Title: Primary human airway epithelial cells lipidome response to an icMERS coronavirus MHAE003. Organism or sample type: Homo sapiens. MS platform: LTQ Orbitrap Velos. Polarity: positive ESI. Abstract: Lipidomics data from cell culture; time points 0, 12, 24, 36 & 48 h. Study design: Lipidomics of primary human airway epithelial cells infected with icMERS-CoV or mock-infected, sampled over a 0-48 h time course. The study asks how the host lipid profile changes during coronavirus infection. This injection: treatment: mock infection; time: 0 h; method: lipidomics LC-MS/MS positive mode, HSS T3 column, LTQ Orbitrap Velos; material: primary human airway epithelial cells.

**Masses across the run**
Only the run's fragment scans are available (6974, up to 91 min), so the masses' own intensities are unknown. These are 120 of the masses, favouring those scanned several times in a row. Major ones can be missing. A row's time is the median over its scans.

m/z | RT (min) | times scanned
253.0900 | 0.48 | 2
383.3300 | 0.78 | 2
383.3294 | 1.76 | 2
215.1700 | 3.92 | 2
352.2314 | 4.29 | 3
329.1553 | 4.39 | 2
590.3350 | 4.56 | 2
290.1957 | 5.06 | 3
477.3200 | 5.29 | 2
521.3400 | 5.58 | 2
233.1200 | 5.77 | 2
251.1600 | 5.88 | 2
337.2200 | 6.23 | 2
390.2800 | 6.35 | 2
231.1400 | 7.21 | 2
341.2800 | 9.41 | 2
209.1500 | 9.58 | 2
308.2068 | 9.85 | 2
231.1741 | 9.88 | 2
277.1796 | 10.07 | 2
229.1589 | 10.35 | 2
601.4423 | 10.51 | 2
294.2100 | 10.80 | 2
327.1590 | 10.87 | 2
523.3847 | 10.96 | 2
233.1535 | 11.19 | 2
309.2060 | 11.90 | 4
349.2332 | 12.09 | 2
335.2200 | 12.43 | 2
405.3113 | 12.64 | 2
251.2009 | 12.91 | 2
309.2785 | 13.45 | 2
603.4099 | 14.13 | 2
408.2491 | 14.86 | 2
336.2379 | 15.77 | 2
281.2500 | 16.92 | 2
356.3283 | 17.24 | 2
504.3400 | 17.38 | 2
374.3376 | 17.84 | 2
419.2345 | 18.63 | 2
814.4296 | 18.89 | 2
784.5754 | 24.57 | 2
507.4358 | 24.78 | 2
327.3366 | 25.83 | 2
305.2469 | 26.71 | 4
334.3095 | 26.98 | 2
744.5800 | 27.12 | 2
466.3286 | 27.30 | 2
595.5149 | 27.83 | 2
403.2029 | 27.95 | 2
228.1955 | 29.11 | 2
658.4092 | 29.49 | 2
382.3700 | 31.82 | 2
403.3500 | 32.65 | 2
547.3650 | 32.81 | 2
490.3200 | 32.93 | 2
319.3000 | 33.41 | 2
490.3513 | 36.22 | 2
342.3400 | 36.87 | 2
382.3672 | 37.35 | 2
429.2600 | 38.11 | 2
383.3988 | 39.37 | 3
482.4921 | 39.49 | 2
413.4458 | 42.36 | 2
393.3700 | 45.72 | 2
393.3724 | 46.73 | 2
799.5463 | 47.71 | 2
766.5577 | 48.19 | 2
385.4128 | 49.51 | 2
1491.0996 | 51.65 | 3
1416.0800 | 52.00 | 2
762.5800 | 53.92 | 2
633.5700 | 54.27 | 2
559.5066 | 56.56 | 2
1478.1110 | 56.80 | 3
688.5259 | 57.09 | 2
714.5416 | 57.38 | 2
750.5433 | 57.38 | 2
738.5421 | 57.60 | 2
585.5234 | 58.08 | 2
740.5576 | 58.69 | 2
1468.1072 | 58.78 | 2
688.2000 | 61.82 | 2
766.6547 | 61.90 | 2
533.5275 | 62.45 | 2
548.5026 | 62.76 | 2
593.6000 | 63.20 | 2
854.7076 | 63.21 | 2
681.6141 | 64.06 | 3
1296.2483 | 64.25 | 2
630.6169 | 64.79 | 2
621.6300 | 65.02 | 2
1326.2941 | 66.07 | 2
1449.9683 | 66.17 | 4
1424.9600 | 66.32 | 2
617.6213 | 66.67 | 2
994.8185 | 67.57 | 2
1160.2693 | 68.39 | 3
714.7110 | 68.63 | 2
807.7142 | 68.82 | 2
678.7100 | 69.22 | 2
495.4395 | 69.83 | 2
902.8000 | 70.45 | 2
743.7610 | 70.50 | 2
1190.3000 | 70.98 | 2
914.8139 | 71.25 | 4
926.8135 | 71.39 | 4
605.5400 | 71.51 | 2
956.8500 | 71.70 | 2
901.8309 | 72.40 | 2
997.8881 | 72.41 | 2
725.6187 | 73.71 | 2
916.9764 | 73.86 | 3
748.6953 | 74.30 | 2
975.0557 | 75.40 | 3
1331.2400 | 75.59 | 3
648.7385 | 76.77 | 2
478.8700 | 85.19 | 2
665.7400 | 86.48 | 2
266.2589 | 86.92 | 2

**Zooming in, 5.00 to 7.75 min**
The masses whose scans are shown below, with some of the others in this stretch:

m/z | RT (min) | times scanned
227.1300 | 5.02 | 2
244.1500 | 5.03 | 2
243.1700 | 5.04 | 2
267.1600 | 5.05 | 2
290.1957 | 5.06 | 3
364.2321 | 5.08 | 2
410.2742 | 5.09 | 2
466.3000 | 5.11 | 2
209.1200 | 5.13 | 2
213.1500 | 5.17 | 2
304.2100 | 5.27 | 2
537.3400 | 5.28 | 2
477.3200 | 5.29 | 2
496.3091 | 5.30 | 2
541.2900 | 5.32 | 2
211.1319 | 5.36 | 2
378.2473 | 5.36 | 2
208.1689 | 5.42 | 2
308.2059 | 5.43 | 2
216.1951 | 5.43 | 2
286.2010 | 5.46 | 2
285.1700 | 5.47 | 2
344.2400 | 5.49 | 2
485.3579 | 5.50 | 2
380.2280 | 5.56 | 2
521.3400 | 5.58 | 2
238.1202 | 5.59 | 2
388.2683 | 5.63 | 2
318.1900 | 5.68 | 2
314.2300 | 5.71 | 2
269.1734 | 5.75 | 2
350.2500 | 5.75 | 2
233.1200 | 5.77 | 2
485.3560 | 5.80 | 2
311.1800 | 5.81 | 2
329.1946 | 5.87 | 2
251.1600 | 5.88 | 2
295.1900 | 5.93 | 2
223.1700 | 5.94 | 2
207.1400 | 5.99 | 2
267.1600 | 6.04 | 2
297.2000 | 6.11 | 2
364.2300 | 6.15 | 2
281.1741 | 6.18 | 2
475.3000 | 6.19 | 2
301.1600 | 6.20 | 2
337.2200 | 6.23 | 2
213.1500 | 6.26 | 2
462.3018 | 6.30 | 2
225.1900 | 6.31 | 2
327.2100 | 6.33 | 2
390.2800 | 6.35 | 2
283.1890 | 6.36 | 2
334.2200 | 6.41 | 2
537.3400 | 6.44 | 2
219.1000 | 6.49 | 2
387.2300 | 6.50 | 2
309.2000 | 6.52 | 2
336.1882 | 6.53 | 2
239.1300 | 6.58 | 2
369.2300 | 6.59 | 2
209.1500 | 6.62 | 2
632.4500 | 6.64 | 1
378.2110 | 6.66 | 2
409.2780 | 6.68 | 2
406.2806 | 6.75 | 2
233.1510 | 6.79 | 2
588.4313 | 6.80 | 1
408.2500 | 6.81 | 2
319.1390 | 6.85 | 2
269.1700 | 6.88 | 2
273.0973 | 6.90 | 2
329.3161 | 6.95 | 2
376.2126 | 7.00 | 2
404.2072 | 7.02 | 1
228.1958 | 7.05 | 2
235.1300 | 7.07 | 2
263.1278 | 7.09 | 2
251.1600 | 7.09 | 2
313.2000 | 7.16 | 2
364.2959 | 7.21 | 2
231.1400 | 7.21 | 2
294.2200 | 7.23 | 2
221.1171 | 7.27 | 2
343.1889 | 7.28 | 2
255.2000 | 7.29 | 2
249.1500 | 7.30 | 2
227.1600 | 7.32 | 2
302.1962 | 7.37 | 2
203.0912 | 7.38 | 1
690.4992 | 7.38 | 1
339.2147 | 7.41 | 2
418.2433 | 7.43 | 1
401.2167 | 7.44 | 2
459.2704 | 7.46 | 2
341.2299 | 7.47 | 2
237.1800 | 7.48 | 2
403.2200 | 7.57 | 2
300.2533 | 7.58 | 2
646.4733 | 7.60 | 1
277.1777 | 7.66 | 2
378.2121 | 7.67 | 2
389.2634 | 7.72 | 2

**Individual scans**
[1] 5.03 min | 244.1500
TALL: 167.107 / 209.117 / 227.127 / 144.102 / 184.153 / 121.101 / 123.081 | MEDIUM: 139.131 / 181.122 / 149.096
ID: Fragments with one fitting formula: 123.081 C8H11O+.

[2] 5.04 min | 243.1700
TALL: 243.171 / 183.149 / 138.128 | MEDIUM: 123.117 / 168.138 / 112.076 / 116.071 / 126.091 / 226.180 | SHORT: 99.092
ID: Ion C12H23N2O3+, likely [M+H]+ of C12H22N2O3; structure open. Confidence 0.87.
Fragment ions:
  m/z 243.171 C12H23N2O3+ (precursor)
  m/z 183.149 C10H19N2O+
  m/z 168.138 C10H18NO+
  m/z 138.128 C9H16N+
  m/z 126.091 C7H12NO+
  m/z 123.117 C9H15+
  m/z 116.071 C5H10NO2+
  m/z 112.076 C6H10NO+
  m/z 99.092 C5H11N2+

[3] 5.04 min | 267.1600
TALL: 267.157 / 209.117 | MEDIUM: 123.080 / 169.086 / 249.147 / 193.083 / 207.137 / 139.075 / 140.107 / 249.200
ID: No annotation.

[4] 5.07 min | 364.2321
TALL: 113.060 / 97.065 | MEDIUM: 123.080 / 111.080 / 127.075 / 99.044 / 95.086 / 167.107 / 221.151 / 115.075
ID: Ion C17H34NO7+, likely [M+NH4]+ of C17H30O7; structure open. Confidence 0.75.
Fragment ions:
  m/z 167.107 C10H15O2+
  m/z 127.075 C7H11O2+
  m/z 123.080 C8H11O+
  m/z 115.075 C6H11O2+
  m/z 113.060 C6H9O2+
  m/z 111.080 C7H11O+
  m/z 99.044 C5H7O2+
  m/z 97.065 C6H9O+
  m/z 95.086 C7H11+

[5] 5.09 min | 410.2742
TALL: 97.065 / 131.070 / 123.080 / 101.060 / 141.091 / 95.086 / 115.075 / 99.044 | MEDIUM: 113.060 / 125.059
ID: Ion C19H40NO8+, likely [M+NH4]+ of C19H36O8; structure open. Confidence 0.90.
Fragment ions:
  m/z 141.091 C8H13O2+
  m/z 131.070 C6H11O3+
  m/z 125.059 C7H9O2+
  m/z 123.080 C8H11O+
  m/z 115.075 C6H11O2+
  m/z 113.060 C6H9O2+
  m/z 101.060 C5H9O2+
  m/z 99.044 C5H7O2+
  m/z 97.065 C6H9O+
  m/z 95.086 C7H11+

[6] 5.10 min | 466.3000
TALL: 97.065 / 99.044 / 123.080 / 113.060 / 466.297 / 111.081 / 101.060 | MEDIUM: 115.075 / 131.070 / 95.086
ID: Ion C22H44NO9+, likely [M+NH4]+ of C22H40O9; structure open. Confidence 0.89.
Fragment ions:
  m/z 466.297 C22H44NO9+ (precursor)
  m/z 131.070 C6H11O3+
  m/z 123.080 C8H11O+
  m/z 115.075 C6H11O2+
  m/z 113.060 C6H9O2+
  m/z 111.081 C7H11O+
  m/z 101.060 C5H9O2+
  m/z 99.044 C5H7O2+
  m/z 97.065 C6H9O+
  m/z 95.086 C7H11+

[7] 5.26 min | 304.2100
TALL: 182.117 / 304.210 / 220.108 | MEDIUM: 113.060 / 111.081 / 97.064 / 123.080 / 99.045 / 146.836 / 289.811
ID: Tentative formulas, best first: C15H30NO5+ 0.17. Fragments with one fitting formula: 99.045 C5H7O2+.

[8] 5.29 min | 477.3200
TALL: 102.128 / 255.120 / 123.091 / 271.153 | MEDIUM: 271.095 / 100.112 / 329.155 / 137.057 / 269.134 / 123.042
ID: Ion formula probably C28H45O6+. This scan alone may not settle the call. Much of the strong signal is not assigned to this ion.

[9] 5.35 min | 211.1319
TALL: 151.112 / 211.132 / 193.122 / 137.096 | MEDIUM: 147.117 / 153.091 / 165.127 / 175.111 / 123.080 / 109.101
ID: Ion C12H19O3+, likely [M+H]+ of C12H18O3; structure open. Confidence 0.84.
Fragment ions:
  m/z 211.132 C12H19O3+ (precursor)
  m/z 193.122 C12H17O2+
  m/z 175.111 C12H15O+
  m/z 165.127 C11H17O+
  m/z 153.091 C9H13O2+
  m/z 151.112 C10H15O+
  m/z 147.117 C11H15+
  m/z 137.096 C9H13O+
  m/z 123.080 C8H11O+
  m/z 109.101 C8H13+

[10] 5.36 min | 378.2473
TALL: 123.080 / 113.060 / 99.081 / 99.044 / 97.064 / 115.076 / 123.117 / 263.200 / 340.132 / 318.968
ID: Ion formula probably C18H36NO7+. The call may need more than this one scan. Confidence 0.65.
Fragment ions:
  m/z 263.200 C17H27O2+
  m/z 123.117 C9H15+
  m/z 123.080 C8H11O+
  m/z 115.076 C6H11O2+
  m/z 113.060 C6H9O2+
  m/z 99.081 C6H11O+
  m/z 99.044 C5H7O2+
  m/z 97.064 C6H9O+

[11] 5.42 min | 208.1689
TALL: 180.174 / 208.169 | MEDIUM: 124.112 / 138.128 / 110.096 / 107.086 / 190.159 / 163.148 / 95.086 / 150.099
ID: Ion formula C13H22NO+; adduct and structure open. Confidence 0.93.
Fragment ions:
  m/z 208.169 C13H22NO+ (precursor)
  m/z 190.159 C13H20N+
  m/z 180.174 C12H22N+
  m/z 163.148 C12H19+
  m/z 138.128 C9H16N+
  m/z 124.112 C8H14N+
  m/z 110.096 C7H12N+
  m/z 107.086 C8H11+
  m/z 95.086 C7H11+

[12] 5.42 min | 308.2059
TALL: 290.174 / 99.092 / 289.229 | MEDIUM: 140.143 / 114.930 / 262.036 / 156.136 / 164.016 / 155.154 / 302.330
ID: Fragments with one fitting formula: 155.154 C9H19N2+, 140.143 C9H18N+, 99.092 C5H11N2+.

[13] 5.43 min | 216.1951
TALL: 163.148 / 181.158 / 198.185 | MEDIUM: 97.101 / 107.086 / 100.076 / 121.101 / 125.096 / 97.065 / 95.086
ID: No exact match. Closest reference: 3-hydroxylauric acid, CCCCCCCCCC(O)CC(=O)O ([M+H]+ 217.1798), shifted by -0.9840 (+HN -O). Formula C12H25NO2, [M+H]+. Most simply O replaced by NH (such as acid to amide), position undetermined. The link is tentative.
Fragment ions:
  m/z 198.185 C12H24NO+
  m/z 181.158 C12H21O+
  m/z 163.148 C12H19+
  m/z 121.101 C9H13+
  m/z 107.086 C8H11+
  m/z 100.076 C5H10NO+
  m/z 97.101 C7H13+
  m/z 97.065 C6H9O+
  m/z 95.086 C7H11+

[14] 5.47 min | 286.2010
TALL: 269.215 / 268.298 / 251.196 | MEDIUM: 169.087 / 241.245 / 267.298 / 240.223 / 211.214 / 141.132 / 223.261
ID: Ion formula probably C15H28NO4+. This scan alone may not settle the call. Much of the strong signal is not assigned to this ion.

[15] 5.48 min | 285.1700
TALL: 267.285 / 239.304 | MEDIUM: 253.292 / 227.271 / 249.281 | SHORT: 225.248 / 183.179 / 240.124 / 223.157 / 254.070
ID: Ion formula probably C15H25O5+. This scan alone may not settle the call. Much of the strong signal is not assigned to this ion.

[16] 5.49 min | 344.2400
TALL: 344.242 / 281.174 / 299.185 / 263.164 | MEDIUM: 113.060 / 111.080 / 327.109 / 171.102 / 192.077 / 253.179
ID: Precursor loses C3H9NO2 to 253.179.

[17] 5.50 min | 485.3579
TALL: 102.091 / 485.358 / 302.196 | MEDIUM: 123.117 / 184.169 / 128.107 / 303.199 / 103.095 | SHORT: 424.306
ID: [M+H]+ of C26H48N2O6, probably CC1(C)CC(OC(=O)CCC(=O)OC2CC(C)(C)N(CCO)C(C)(C)C2)CC(C)(C)N1CCO. Confidence 0.72. Class: Piperidines.
Fragment ions:
  m/z 485.358 C26H49N2O6+ (precursor)
  m/z 424.306 C24H42NO5+
  m/z 302.196 C15H28NO5+ (piece *OC(=O)CCC(=O)OC1CC(C)(C)N(CCO)C(C)(C)C1)
  m/z 184.169 C11H22NO+ (piece *C1CC(C)(C)N(CCO)C(C)(C)C1)
  m/z 128.107 C7H14NO+
  m/z 123.117 C9H15+
  m/z 102.091 C5H12NO+
Candidates for C26H48N2O6 [M+H]+, with the chance of each:
  CC1(C)CC(OC(=O)CCC(=O)OC2CC(C)(C)N(CCO)C(C)(C)C2)CC(C)(C)N1CCO (0.72)
  CCON1C(C)(C)CC(OC(=O)CCC(=O)OC2CC(C)(C)N(OCC)C(C)(C)C2)CC1(C)C (0.04)
  none of these (0.24)

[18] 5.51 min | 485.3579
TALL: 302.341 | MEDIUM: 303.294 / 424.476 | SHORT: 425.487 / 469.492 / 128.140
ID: Ion formula C26H49N2O6+; adduct and structure open. This scan alone may not settle the call.

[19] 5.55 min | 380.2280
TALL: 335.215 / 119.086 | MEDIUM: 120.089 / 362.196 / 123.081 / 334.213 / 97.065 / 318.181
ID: Fragments with one fitting formula: 123.081 C8H11O+, 119.086 C9H11+.

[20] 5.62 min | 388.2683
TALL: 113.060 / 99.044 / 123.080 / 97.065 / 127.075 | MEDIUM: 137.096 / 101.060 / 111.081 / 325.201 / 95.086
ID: Tentative formulas, best first: C20H38NO6+ 0.62. Under C20H38NO6+: assigned product ions: 325.201 C18H29O5+, 137.096 C9H13O+, 127.075 C7H11O2+, 123.080 C8H11O+, 113.060 C6H9O2+, 111.081 C7H11O+, 101.060 C5H9O2+, 99.044 C5H7O2+, 97.065 C6H9O+, 95.086 C7H11+.

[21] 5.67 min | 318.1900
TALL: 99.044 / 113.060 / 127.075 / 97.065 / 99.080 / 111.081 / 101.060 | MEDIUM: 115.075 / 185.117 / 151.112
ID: Tentative formulas, best first: C15H28NO6+ 0.70. If right, neutral C15H27NO6, [M+H]+. Under C15H28NO6+: assigned product ions: 185.117 C10H17O3+, 151.112 C10H15O+, 127.075 C7H11O2+, 115.075 C6H11O2+, 113.060 C6H9O2+, 111.081 C7H11O+, 101.060 C5H9O2+, 99.080 C6H11O+, 99.044 C5H7O2+, 97.065 C6H9O+.

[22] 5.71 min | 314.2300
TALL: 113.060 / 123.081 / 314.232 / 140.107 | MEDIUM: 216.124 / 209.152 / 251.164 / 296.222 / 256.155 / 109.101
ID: Tentative formulas, best first: C17H32NO4+ 0.81. If right, neutral C17H31NO4, [M+H]+. Under C17H32NO4+: assigned product ions: 296.222 C17H30NO3+, 256.155 C13H22NO4+, 251.164 C15H23O3+, 216.124 C10H18NO4+, 140.107 C8H14NO+, 123.081 C8H11O+, 113.060 C6H9O2+, 109.101 C8H13+.

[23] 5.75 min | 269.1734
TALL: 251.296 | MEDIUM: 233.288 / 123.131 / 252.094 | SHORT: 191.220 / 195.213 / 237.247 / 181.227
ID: Ion formula C15H25O4+; adduct and structure open. This scan alone may not settle the call. Much of the strong signal is not assigned to this ion.

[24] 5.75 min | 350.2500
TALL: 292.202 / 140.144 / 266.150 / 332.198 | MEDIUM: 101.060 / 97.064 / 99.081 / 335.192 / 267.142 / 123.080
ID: Fragments with one fitting formula: 140.144 C9H18N+, 99.081 C6H11O+.

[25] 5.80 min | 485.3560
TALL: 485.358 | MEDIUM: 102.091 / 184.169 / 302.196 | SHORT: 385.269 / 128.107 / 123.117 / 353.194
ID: Ion C26H49N2O6+, likely [M+H]+ of C26H48N2O6; structure open. Confidence 0.99.
Fragment ions:
  m/z 485.358 C26H49N2O6+ (precursor)
  m/z 385.269 C20H37N2O5+
  m/z 302.196 C15H28NO5+
  m/z 184.169 C11H22NO+
  m/z 128.107 C7H14NO+
  m/z 102.091 C5H12NO+
Candidates for C26H48N2O6 [M+H]+, with the chance of each:
  CC1(C)CC(OC(=O)CCC(=O)OC2CC(C)(C)N(CCO)C(C)(C)C2)CC(C)(C)N1CCO (0.49)
  CCON1C(C)(C)CC(OC(=O)CCC(=O)OC2CC(C)(C)N(OCC)C(C)(C)C2)CC1(C)C (0.05)
  none of these (0.46)

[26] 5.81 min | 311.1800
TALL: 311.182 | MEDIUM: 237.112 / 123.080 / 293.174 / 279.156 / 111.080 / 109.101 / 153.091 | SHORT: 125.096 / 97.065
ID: Fragments with one fitting formula: 109.101 C8H13+.

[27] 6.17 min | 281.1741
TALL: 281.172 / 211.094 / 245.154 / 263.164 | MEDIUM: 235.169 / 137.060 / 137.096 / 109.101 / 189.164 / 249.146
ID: Precursor loses H2O to 263.164, 2 H2O to 245.154, CH2O2 to 235.169. Fragments with one fitting formula: 109.101 C8H13+.

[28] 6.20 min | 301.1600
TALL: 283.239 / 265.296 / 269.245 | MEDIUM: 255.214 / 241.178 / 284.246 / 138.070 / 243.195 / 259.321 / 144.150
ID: Unknown.

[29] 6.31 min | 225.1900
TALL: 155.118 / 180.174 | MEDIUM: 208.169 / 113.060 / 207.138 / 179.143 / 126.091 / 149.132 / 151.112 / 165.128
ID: Unassigned.

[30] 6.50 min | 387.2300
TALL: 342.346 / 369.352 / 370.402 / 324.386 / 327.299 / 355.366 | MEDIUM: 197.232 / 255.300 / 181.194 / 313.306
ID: No annotation.

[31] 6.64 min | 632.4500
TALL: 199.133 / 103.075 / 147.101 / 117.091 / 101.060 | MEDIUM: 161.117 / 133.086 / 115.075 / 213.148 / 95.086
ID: Tentative formulas, best first: C37H62NO7+ 0.53. Under C37H62NO7+: assigned product ions: 213.148 C12H21O3+, 199.133 C11H19O3+, 161.117 C8H17O3+, 147.101 C7H15O3+, 117.091 C6H13O2+, 115.075 C6H11O2+, 103.075 C5H11O2+, 101.060 C5H9O2+, 95.086 C7H11+.

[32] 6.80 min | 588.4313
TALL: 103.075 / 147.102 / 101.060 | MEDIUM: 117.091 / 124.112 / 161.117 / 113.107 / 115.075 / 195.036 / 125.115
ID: Tentative formulas, best first: C29H58N5O7+ 0.14. Fragments with one fitting formula: 124.112 C8H14N+, 113.107 C6H13N2+.

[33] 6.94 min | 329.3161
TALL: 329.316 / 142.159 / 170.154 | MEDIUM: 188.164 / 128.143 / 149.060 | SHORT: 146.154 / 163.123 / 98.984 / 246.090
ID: Ion C19H41N2O2+, likely [M+H]+ of C19H40N2O2; structure open. Confidence 0.95.
Fragment ions:
  m/z 329.316 C19H41N2O2+ (precursor)
  m/z 188.164 C10H22NO2+
  m/z 170.154 C10H20NO+
  m/z 146.154 C8H20NO+
  m/z 142.159 C9H20N+
  m/z 128.143 C8H18N+

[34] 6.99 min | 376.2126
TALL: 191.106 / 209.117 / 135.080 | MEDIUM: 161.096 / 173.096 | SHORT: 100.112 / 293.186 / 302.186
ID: Putatively Bisphenol A (2,3-dihydroxypropyl) glycidyl ether (C21H26O5, [M+NH4]+): CC(C)(c1ccc(OCC(O)CO)cc1)c1ccc(OCC2CO2)cc1 No standard was run, so an isomer is possible.
Fragment ions:
  m/z 209.117 C12H17O3+ (piece *C(C)(C)c1ccc(OCC(O)CO)cc1)
  m/z 191.106 C12H15O2+ (piece *C(C)(C)c1ccc(OCC2CO2)cc1)
  m/z 173.096 C12H13O+
  m/z 161.096 C11H13O+
  m/z 135.080 C9H11O+

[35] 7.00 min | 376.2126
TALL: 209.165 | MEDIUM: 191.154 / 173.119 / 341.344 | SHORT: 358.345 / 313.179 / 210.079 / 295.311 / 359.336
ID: Ion formula C21H30NO5+; adduct and structure open. This scan alone may not settle the call. Much of the strong signal is not assigned to this ion.

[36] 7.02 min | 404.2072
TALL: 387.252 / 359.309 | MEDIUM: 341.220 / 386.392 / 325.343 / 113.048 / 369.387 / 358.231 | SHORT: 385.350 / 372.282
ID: Ion formula probably C22H30NO6+. This scan alone may not settle the call. Much of the strong signal is not assigned to this ion.

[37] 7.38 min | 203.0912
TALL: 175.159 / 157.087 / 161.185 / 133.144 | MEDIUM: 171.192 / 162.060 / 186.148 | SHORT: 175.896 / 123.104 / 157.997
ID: Precursor loses CH2O2 to 157.087. Fragments with one fitting formula: 157.087 C8H13O3+.

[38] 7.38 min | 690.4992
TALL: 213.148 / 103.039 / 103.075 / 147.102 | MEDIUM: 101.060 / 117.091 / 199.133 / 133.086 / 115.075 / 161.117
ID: Fragments with one fitting formula: 103.039 C4H7O3+.

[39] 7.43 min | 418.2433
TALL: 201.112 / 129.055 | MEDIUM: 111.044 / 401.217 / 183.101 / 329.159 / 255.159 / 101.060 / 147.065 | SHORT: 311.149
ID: [M+NH4]+ of C20H32O8. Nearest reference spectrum (AA-BD)2 cylic, O=C1CCCCC(=O)OCCCCOC(=O)CCCCC(=O)OCCCCO1; the fit is partial, so an isomer is as likely.
Fragment ions:
  m/z 401.217 C20H33O8+
  m/z 255.159 C14H23O4+
  m/z 201.112 C10H17O4+
  m/z 183.101 C10H15O3+
  m/z 147.065 C6H11O4+
  m/z 129.055 C6H9O3+
  m/z 111.044 C6H7O2+
  m/z 101.060 C5H9O2+

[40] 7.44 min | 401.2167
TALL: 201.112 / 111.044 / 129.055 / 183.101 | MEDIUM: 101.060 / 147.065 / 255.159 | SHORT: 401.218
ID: Appears at about the same time as scan 39, and together they fit one molecule, C20H32O8, as [M+NH4]+ there and [M+H]+ here. So this ion is probably C20H33O8+.
Fragment ions:
  m/z 401.218 C20H33O8+ (precursor)
  m/z 255.159 C14H23O4+
  m/z 201.112 C10H17O4+
  m/z 183.101 C10H15O3+
  m/z 147.065 C6H11O4+
  m/z 129.055 C6H9O3+
  m/z 111.044 C6H7O2+
  m/z 101.060 C5H9O2+

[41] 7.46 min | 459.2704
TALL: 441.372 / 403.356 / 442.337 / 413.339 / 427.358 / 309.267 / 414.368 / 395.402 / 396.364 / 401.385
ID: Ion formula probably C22H39N2O8+. Another ion of the same compound would help confirm this. Much of the strong signal is not assigned to this ion.

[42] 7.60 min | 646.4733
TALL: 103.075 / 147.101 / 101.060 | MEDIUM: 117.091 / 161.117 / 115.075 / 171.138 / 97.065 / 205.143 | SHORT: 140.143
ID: Ion C31H68NO12+, likely [M+NH4]+ of C31H64O12; structure open. Confidence 0.80.
Fragment ions:
  m/z 205.143 C10H21O4+
  m/z 171.138 C10H19O2+
  m/z 161.117 C8H17O3+
  m/z 147.101 C7H15O3+
  m/z 117.091 C6H13O2+
  m/z 115.075 C6H11O2+
  m/z 103.075 C5H11O2+
  m/z 101.060 C5H9O2+
  m/z 97.065 C6H9O+

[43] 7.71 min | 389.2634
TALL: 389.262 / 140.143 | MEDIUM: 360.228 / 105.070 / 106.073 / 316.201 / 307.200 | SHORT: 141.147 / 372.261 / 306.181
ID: Fragments with one fitting formula: 140.143 C9H18N+, 105.070 C8H9+.

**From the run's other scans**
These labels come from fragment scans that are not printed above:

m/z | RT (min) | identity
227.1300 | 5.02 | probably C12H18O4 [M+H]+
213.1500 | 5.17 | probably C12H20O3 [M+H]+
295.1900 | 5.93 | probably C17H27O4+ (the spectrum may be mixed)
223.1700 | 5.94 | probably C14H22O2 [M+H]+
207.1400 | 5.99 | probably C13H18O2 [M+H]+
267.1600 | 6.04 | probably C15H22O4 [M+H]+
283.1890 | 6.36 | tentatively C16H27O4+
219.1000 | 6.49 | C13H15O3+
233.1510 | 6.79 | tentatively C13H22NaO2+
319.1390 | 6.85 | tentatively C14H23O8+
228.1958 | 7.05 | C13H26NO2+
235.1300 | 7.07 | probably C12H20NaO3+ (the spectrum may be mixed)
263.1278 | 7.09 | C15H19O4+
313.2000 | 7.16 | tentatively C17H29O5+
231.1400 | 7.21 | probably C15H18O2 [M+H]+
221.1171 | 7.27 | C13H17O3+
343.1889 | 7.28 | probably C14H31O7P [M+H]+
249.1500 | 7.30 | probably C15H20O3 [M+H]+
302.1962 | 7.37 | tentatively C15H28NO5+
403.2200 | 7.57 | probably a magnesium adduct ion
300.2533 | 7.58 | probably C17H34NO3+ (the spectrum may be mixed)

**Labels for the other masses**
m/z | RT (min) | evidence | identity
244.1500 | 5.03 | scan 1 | not assigned
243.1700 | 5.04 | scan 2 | probably C12H22N2O3 [M+H]+
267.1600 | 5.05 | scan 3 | not assigned
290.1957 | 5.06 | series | probably a PEG-type polymer or detergent, in a series 44.026 Da apart in neutral mass
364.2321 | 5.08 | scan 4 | probably C17H30O7 [M+NH4]+
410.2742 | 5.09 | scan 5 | probably C19H36O8 [M+NH4]+
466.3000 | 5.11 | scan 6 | probably C22H40O9 [M+NH4]+, in a PEG-type series, so probably a contaminant
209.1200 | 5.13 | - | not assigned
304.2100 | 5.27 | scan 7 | not assigned
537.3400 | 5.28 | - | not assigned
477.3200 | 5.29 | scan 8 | tentatively C28H45O6+ (the spectrum may be mixed)
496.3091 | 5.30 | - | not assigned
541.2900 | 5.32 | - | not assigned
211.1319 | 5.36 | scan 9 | probably C12H18O3 [M+H]+
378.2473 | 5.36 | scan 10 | tentatively C18H36NO7+, in a PEG-type series, so probably a contaminant
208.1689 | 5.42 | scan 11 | C13H22NO+
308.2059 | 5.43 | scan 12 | not assigned
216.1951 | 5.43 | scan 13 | probably C12H25NO2 [M+H]+
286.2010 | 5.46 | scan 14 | tentatively C15H28NO4+ (the spectrum may be mixed)
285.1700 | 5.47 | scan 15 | tentatively C15H25O5+ (the spectrum may be mixed)
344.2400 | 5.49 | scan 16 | not assigned
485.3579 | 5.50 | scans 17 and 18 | likely CC1(C)CC(OC(=O)CCC(=O)OC2CC(C)(C)N(CCO)C(C)(C)C2)CC(C)(C)N1CCO, C26H48N2O6 [M+H]+, usually a lab contaminant
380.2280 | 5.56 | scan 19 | not assigned
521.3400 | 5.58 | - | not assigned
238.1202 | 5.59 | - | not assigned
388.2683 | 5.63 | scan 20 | not assigned
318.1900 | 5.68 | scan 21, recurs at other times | not assigned (perhaps background, or a peak's tail)
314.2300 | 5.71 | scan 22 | not assigned
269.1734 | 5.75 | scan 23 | probably C15H25O4+ (the spectrum may be mixed)
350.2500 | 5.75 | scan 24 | not assigned
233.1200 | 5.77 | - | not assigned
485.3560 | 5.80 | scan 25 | probably C26H48N2O6 [M+H]+
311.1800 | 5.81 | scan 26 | not assigned
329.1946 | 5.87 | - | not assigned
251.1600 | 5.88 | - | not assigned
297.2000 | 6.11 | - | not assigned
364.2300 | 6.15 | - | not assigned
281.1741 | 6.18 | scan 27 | not assigned
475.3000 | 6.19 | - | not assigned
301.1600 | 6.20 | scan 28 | not assigned
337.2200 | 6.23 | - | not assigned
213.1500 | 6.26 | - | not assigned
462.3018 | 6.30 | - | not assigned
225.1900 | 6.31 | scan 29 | not assigned
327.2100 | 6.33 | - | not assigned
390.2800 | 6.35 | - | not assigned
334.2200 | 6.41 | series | probably a PEG-type polymer or detergent, in a series 44.026 Da apart in neutral mass
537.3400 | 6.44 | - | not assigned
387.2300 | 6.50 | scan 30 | not assigned
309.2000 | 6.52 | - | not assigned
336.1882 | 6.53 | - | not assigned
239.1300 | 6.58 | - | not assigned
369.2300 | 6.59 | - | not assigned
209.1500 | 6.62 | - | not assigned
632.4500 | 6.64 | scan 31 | not assigned
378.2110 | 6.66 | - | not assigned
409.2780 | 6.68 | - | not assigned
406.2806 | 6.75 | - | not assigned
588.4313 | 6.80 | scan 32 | not assigned
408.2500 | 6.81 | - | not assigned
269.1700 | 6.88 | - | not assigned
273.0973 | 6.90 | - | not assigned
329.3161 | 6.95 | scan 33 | probably C19H40N2O2 [M+H]+
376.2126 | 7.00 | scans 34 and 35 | putatively Bisphenol A (2,3-dihydroxypropyl) glycidyl ether, C21H26O5 [M+NH4]+, usually a lab contaminant
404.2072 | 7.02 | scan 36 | tentatively C22H30NO6+ (the spectrum may be mixed)
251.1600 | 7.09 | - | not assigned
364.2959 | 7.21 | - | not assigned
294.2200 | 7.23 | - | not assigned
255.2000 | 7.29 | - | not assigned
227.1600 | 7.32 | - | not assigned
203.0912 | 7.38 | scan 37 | not assigned
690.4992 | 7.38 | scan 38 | not assigned
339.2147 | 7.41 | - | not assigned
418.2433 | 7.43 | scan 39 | tentatively (AA-BD)2 cylic or an isomer, C20H32O8 [M+NH4]+, usually a lab contaminant
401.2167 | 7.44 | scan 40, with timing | probably [M+H]+ of the molecule that gives 418.2433 (tentatively (AA-BD)2 cylic or an isomer), usually a lab contaminant
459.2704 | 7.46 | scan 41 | tentatively C22H39N2O8+ (the spectrum may be mixed)
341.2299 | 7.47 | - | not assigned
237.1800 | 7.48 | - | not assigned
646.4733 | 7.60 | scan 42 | probably C31H64O12 [M+NH4]+
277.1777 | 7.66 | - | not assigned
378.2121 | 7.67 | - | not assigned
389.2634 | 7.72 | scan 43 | not assigned

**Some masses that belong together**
- At 7.43 min, 2 masses probably come from one molecule, tentatively (AA-BD)2 cylic or an isomer (C20H32O8), usually a lab contaminant: 418.2433 [M+NH4]+ and 401.2167 [M+H]+.